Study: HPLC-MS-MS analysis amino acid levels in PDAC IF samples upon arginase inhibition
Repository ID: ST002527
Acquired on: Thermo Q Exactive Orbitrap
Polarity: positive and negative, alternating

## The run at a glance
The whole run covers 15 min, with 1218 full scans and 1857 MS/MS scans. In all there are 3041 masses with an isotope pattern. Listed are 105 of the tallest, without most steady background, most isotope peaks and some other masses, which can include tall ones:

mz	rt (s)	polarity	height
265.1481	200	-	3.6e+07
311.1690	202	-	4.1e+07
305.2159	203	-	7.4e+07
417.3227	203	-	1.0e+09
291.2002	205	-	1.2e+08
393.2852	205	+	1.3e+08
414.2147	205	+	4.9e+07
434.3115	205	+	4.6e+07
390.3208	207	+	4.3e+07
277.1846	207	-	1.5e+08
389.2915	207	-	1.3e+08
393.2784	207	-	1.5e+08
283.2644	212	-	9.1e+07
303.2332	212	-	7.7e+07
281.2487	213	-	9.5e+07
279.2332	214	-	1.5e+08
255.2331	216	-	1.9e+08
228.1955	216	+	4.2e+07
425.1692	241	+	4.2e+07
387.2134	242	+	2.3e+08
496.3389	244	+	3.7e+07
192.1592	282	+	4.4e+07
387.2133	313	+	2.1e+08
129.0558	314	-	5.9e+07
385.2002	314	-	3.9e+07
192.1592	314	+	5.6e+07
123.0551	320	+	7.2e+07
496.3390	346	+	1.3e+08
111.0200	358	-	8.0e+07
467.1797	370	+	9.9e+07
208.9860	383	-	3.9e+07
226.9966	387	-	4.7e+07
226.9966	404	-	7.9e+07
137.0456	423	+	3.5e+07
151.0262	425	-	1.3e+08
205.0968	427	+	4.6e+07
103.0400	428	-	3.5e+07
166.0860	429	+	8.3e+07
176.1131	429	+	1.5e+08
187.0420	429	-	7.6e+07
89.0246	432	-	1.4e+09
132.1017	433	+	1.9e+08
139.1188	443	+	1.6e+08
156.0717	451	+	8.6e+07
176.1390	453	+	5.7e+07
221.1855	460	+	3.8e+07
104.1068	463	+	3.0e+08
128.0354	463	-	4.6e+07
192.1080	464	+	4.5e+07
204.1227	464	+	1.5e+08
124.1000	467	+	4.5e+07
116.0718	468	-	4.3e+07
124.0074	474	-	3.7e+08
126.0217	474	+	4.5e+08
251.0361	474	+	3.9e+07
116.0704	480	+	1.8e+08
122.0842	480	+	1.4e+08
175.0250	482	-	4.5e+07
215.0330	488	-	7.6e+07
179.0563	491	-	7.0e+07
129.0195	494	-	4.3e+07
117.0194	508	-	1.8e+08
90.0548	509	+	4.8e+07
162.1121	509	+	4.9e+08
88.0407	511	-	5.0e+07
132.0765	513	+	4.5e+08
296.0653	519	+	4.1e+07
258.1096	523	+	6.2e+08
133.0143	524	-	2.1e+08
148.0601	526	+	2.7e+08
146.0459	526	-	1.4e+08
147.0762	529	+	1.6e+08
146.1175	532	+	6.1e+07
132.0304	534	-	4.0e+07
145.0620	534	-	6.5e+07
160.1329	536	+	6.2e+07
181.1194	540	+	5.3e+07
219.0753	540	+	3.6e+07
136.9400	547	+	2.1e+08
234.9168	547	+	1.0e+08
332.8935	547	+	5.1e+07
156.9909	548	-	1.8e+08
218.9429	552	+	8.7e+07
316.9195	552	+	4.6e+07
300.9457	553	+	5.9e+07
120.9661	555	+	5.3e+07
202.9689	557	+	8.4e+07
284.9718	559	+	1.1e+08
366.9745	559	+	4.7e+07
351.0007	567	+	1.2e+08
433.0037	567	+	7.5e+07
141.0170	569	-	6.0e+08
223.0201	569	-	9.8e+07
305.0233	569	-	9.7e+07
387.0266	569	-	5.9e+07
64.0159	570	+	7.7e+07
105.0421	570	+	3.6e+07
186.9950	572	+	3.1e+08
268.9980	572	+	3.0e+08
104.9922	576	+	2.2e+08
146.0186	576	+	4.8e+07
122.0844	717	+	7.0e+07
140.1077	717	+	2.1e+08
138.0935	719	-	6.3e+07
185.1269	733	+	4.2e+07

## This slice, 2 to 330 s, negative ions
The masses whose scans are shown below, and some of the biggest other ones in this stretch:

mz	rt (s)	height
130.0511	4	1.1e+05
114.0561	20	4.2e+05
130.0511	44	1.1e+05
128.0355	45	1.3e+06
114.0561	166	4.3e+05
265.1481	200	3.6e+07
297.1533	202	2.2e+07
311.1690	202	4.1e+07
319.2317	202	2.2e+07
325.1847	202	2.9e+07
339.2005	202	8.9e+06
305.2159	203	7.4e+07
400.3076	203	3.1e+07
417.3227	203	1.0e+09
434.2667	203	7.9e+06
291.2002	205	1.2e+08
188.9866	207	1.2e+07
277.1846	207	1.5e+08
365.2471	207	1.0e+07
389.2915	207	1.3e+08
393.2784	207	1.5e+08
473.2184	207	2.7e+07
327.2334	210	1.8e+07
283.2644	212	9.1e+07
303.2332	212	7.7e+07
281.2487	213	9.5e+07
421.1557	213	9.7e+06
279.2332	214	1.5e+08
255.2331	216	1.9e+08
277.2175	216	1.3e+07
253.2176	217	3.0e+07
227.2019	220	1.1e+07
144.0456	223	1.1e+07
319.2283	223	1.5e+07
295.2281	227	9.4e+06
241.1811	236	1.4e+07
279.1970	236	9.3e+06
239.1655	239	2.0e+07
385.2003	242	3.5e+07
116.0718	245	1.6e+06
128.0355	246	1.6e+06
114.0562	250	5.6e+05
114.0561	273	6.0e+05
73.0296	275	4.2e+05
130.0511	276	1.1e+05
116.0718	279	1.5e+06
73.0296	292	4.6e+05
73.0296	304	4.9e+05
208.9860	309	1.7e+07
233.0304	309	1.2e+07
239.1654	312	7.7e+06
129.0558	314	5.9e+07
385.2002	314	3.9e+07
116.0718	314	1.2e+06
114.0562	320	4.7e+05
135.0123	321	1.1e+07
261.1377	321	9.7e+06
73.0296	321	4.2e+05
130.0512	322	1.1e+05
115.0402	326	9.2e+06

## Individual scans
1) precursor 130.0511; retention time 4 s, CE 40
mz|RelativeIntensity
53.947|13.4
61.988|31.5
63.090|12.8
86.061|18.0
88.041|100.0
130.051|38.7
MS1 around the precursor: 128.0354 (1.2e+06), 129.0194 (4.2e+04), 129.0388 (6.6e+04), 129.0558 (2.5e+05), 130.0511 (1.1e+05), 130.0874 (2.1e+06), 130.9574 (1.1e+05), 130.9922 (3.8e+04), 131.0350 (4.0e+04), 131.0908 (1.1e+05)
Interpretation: Ion formula C5H8NO3-; adduct and structure open. (p = 0.98).
Peaks: 86.061 = C4H8NO- (loss of CO2) | 88.041 = C3H6NO2- (loss of C2H2O) | 130.051 = precursor

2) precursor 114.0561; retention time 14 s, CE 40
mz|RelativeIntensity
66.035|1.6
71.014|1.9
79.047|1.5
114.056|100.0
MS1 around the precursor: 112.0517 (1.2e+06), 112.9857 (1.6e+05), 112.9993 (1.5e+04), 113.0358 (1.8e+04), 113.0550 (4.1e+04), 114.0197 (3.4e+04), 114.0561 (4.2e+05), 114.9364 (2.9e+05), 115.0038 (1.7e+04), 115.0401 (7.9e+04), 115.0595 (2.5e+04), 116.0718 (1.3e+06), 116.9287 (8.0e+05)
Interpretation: Ion formula C5H8NO2-; adduct and structure open. (p = 0.91).
Peaks: 66.035 = C4H4N- (loss of CH4O2) | 71.014 = C3H3O2- (loss of C2H5N) | 114.056 = precursor

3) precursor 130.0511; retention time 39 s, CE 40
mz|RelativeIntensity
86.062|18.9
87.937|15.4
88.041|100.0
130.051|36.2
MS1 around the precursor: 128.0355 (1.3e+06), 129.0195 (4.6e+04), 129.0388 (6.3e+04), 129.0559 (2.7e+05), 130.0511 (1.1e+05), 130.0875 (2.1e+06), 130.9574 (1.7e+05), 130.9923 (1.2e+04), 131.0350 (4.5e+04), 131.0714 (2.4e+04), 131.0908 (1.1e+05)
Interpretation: Ion formula C5H8NO3-; adduct and structure open. (p = 0.94).
Peaks: 86.062 = C4H8NO- (loss of CO2) | 88.041 = C3H6NO2- (loss of C2H2O) | 130.051 = precursor

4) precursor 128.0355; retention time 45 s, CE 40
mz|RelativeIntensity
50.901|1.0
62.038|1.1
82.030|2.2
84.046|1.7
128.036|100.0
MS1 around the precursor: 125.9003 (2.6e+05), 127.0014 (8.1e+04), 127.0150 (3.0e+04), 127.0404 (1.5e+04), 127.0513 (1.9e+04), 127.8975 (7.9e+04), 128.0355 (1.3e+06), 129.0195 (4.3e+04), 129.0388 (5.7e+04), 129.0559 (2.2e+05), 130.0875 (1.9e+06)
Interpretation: Ion formula C5H6NO3-; adduct and structure open. (p = 1.00).
Peaks: 82.030 = C4H4NO- (loss of CH2O2) | 84.046 = C4H6NO- (loss of CO2) | 128.036 = precursor

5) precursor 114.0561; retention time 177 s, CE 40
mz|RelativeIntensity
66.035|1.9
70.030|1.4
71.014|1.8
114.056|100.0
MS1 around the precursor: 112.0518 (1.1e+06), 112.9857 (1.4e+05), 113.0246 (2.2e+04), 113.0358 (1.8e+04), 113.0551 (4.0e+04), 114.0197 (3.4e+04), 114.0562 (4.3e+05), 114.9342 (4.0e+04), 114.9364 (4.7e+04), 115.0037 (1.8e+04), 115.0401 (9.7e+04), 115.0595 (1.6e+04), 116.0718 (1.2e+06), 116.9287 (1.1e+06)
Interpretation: Ion C5H8NO2-, likely [M-H]- of C5H9NO2; structure open. (p = 0.99).
Peaks: 66.035 = C4H4N- (loss of CH4O2) | 70.030 = C3H4NO- (loss of C2H4O) | 71.014 = C3H3O2- (loss of C2H5N) | 114.056 = precursor
Possible structures for C5H9NO2 [M-H]- (probability): Proline, O=C(O)C1CCCN1, p=0.16 | 2-(ethenylamino)propanoic acid, C=CNC(C)C(=O)O, p=0.13 | 4-methylazetidine-2-carboxylic acid, CC1CC(C(=O)O)N1, p=0.12 | 3-aminocyclobutane-1-carboxylic acid, NC1CC(C(=O)O)C1, p=0.08 | 1-methylazetidine-2-carboxylic acid, CN1CCC1C(=O)O, p=0.06 | not listed, p=0.45

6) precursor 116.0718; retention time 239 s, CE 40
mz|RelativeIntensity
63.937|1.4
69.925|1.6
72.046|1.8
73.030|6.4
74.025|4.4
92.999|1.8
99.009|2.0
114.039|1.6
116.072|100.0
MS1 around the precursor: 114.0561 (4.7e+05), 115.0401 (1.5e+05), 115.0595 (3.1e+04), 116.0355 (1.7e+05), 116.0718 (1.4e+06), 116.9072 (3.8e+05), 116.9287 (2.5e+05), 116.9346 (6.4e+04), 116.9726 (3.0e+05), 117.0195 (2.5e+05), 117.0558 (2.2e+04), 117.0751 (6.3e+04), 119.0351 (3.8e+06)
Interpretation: Ion formula C5H10NO2-; adduct and structure open. A better scan would help confirm this. (p = 0.98).
Peaks: 72.046 = C3H6NO- (loss of C2H4O) | 73.030 = C3H5O2- (loss of C2H5N) | 74.025 = C2H4NO2- (loss of C3H6) | 116.072 = precursor

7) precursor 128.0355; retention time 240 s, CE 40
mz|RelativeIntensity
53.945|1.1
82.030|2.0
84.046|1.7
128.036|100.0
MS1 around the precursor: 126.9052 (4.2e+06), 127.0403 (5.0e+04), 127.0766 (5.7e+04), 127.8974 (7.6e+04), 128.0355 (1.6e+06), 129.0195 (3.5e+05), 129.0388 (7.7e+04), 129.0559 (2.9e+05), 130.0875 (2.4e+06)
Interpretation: Ion formula C5H6NO3-; adduct and structure open. (p = 1.00).
Peaks: 82.030 = C4H4NO- (loss of CH2O2) | 84.046 = C4H6NO- (loss of CO2) | 128.036 = precursor

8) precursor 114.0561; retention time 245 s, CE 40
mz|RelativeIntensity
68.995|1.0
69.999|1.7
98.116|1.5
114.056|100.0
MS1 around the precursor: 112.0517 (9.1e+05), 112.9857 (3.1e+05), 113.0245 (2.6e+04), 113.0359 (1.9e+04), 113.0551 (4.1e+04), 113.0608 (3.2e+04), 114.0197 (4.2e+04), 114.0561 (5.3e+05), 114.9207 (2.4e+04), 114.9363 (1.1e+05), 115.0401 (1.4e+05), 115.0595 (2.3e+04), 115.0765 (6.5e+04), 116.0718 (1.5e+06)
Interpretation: Tentative composition C5H8NO2-. A better scan would help confirm this.

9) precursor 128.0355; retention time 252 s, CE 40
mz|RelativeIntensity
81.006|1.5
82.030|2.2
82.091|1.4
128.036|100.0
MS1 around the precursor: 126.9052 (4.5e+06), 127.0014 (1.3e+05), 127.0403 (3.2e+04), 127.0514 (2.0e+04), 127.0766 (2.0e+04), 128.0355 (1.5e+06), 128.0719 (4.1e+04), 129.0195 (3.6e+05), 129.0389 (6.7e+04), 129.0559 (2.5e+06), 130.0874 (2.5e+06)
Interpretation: Tentative composition C5H6NO3-.

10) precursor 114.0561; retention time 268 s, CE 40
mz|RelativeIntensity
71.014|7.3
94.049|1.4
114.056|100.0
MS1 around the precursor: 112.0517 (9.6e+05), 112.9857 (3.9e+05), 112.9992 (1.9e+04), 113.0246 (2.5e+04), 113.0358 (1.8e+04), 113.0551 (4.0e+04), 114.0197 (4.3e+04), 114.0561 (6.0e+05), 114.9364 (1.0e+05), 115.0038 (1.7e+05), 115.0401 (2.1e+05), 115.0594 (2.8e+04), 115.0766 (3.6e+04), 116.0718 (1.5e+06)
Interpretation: Tentative composition C5H8NO2-. A better scan would help confirm this. (p = 0.82).
Peaks: 71.014 = C3H3O2- (loss of C2H5N) | 114.056 = precursor

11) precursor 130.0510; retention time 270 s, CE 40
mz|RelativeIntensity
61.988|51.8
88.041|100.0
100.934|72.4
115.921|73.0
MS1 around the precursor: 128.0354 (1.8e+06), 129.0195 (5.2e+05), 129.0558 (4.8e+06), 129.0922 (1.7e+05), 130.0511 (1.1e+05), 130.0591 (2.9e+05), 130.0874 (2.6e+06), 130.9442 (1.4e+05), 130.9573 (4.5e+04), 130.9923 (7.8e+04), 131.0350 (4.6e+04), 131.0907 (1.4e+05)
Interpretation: Tentative composition C5H8NO3-. (p = 0.86) Likely class: Carboxylic acids and derivatives. The spectrum may be mixed.
Peaks: 88.041 = C3H6NO2- (loss of C2H2O)

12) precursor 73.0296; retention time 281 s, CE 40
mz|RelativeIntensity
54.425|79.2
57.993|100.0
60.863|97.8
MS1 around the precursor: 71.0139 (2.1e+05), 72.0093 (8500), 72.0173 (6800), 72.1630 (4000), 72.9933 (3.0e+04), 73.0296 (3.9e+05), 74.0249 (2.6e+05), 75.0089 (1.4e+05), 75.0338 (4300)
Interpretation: Tentative composition C3H5O2-. May be an in-source fragment. Some main peaks are unassigned, so the spectrum may be mixed.

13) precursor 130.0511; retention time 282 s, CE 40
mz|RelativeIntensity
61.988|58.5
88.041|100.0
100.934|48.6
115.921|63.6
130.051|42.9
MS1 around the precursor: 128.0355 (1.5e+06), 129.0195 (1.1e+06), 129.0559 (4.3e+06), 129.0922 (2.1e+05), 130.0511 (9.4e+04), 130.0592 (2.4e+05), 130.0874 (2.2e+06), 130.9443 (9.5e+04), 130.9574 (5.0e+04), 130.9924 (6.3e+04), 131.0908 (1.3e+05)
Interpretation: Tentative composition C5H8NO3-. (p = 0.86) Likely class: Carboxylic acids and derivatives. The spectrum may be mixed.
Peaks: 88.041 = C3H6NO2- (loss of C2H2O) | 130.051 = precursor

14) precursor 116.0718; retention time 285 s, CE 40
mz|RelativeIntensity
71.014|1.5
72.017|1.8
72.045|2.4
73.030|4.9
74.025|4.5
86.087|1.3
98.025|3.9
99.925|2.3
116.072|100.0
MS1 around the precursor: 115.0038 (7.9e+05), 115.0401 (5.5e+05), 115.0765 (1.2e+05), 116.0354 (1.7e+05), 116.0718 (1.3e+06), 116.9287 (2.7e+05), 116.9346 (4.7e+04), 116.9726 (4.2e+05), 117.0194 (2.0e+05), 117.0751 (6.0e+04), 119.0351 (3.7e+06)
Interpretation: Ion formula C5H10NO2-; adduct and structure open. (p = 1.00).
Peaks: 71.014 = C3H3O2- (loss of C2H7N) | 72.045 = C3H6NO- (loss of C2H4O) | 73.030 = C3H5O2- (loss of C2H5N) | 74.025 = C2H4NO2- (loss of C3H6) | 116.072 = precursor

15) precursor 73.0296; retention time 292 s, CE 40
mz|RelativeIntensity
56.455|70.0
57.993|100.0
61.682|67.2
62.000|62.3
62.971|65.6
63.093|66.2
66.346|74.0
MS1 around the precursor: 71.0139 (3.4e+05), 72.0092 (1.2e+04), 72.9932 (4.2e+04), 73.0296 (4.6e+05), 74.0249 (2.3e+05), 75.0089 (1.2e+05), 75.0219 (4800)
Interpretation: Tentative composition C3H5O2-. May be an in-source fragment. Some main peaks are unassigned, so the spectrum may be mixed.

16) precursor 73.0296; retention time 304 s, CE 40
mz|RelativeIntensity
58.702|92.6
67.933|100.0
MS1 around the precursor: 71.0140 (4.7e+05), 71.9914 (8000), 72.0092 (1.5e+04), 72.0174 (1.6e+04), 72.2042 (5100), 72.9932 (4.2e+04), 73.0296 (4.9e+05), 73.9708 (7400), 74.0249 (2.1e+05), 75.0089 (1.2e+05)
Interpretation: Tentative composition C3H5O2-. May be an in-source fragment. Some main peaks are unassigned, so the spectrum may be mixed.

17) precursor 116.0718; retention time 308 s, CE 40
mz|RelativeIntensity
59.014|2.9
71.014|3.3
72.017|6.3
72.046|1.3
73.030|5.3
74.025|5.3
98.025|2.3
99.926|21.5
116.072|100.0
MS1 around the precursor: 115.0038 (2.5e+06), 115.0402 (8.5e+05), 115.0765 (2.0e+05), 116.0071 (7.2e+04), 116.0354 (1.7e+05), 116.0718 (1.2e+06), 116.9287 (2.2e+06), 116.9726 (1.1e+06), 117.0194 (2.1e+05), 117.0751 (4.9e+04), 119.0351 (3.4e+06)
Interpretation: Ion formula C5H10NO2-; adduct and structure open.

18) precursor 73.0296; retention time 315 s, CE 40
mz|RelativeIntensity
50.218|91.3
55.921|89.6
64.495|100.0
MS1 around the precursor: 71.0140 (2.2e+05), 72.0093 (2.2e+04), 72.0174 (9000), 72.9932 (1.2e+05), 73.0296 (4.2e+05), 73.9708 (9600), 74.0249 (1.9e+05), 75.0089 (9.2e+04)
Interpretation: Tentative composition C3H5O2-. May be an in-source fragment. Some main peaks are unassigned, so the spectrum may be mixed.

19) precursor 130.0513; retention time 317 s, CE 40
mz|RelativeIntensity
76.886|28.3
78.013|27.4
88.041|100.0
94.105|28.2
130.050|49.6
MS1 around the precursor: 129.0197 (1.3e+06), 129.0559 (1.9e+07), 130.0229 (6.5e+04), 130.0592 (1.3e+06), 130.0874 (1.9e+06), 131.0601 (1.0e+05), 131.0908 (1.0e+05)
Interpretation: Ion formula C5H8NO3-; adduct and structure open. (p = 0.95) Likely class: Carboxylic acids and derivatives. A better scan would help confirm this. The spectrum may be mixed.
Peaks: 88.041 = C3H6NO2- (loss of C2H2O) | 130.050 = precursor

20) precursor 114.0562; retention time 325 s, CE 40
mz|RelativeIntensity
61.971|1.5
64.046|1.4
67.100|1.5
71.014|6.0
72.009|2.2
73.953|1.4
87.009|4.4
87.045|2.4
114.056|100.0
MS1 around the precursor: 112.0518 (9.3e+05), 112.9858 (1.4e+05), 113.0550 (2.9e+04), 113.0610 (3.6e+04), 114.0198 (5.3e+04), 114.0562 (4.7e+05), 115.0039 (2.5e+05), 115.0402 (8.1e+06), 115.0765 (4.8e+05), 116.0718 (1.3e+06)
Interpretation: Tentative composition C5H8NO2-. (p = 0.79).
Peaks: 71.014 = C3H3O2- (loss of C2H5N) | 72.009 = C2H2NO2- (loss of C3H6) | 87.045 = C4H7O2- (loss of HCN) | 114.056 = precursor
Possible structures for C5H9NO2 [M-H]- (probability): 4-methylazetidine-2-carboxylic acid, CC1CC(C(=O)O)N1, p=0.12 | Proline, O=C(O)C1CCCN1, p=0.07 | 2-oxopentanamide, CCCC(=O)C(N)=O, p=0.03 | 1-hydroxyiminopentan-2-one, CCCC(=O)C=NO, p=0.03 | 1-hydroxyimino-3-methylbutan-2-one, CC(C)C(=O)C=NO, p=0.03 | not listed, p=0.72

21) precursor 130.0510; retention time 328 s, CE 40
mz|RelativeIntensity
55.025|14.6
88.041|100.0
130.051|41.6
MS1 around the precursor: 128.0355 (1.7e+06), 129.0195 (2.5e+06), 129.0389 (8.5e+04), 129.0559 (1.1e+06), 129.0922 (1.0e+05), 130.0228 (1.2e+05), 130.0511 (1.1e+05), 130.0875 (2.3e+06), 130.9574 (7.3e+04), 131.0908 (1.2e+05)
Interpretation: Ion formula C5H8NO3-; adduct and structure open. (p = 0.94) Likely class: Carboxylic acids and derivatives. A better scan would help confirm this. The spectrum may be mixed.
Peaks: 88.041 = C3H6NO2- (loss of C2H2O) | 130.051 = precursor

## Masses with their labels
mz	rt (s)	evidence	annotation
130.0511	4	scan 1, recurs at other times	C5H8NO3- (perhaps background, or a peak's tail)
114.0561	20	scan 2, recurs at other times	C5H8NO2- (perhaps background, or a peak's tail)
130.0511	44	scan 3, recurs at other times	C5H8NO3- (perhaps background, or a peak's tail)
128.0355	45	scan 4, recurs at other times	C5H6NO3- (perhaps background, or a peak's tail)
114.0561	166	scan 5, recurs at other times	probably C5H9NO2 [M-H]- (perhaps background, or a peak's tail)
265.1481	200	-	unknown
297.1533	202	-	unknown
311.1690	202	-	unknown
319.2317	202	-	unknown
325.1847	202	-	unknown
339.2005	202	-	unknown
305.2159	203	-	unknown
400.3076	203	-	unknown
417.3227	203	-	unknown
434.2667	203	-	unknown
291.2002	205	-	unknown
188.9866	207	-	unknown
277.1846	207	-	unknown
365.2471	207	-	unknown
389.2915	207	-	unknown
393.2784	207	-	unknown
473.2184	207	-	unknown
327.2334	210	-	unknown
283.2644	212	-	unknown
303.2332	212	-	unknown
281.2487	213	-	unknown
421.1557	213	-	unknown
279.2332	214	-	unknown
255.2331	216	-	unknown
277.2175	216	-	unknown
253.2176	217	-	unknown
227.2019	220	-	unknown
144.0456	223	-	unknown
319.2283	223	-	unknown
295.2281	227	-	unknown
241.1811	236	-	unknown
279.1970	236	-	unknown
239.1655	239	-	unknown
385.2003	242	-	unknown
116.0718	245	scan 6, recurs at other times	probably C5H10NO2- (perhaps background, or a peak's tail)
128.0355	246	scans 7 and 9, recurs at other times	C5H6NO3- (perhaps background, or a peak's tail)
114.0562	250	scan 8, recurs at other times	tentatively C5H8NO2- (perhaps background, or a peak's tail)
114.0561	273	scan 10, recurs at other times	tentatively C5H8NO2- (perhaps background, or a peak's tail)
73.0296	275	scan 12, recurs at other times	tentatively C3H5O2- (the spectrum may be mixed) (perhaps background, or a peak's tail)
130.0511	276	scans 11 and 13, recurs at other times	tentatively C5H8NO3- (the spectrum may be mixed) (perhaps background, or a peak's tail)
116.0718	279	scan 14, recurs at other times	C5H10NO2- (perhaps background, or a peak's tail)
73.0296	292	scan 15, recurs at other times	tentatively C3H5O2- (the spectrum may be mixed) (perhaps background, or a peak's tail)
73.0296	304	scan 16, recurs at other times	tentatively C3H5O2- (the spectrum may be mixed) (perhaps background, or a peak's tail)
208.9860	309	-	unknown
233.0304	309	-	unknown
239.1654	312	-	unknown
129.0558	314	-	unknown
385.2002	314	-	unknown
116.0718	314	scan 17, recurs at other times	probably C5H10NO2- (perhaps background, or a peak's tail)
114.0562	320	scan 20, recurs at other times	tentatively C5H8NO2- (perhaps background, or a peak's tail)
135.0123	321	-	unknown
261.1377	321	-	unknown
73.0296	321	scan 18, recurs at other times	tentatively C3H5O2- (the spectrum may be mixed) (perhaps background, or a peak's tail)
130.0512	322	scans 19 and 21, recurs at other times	probably C5H8NO3- (the spectrum may be mixed) (perhaps background, or a peak's tail)
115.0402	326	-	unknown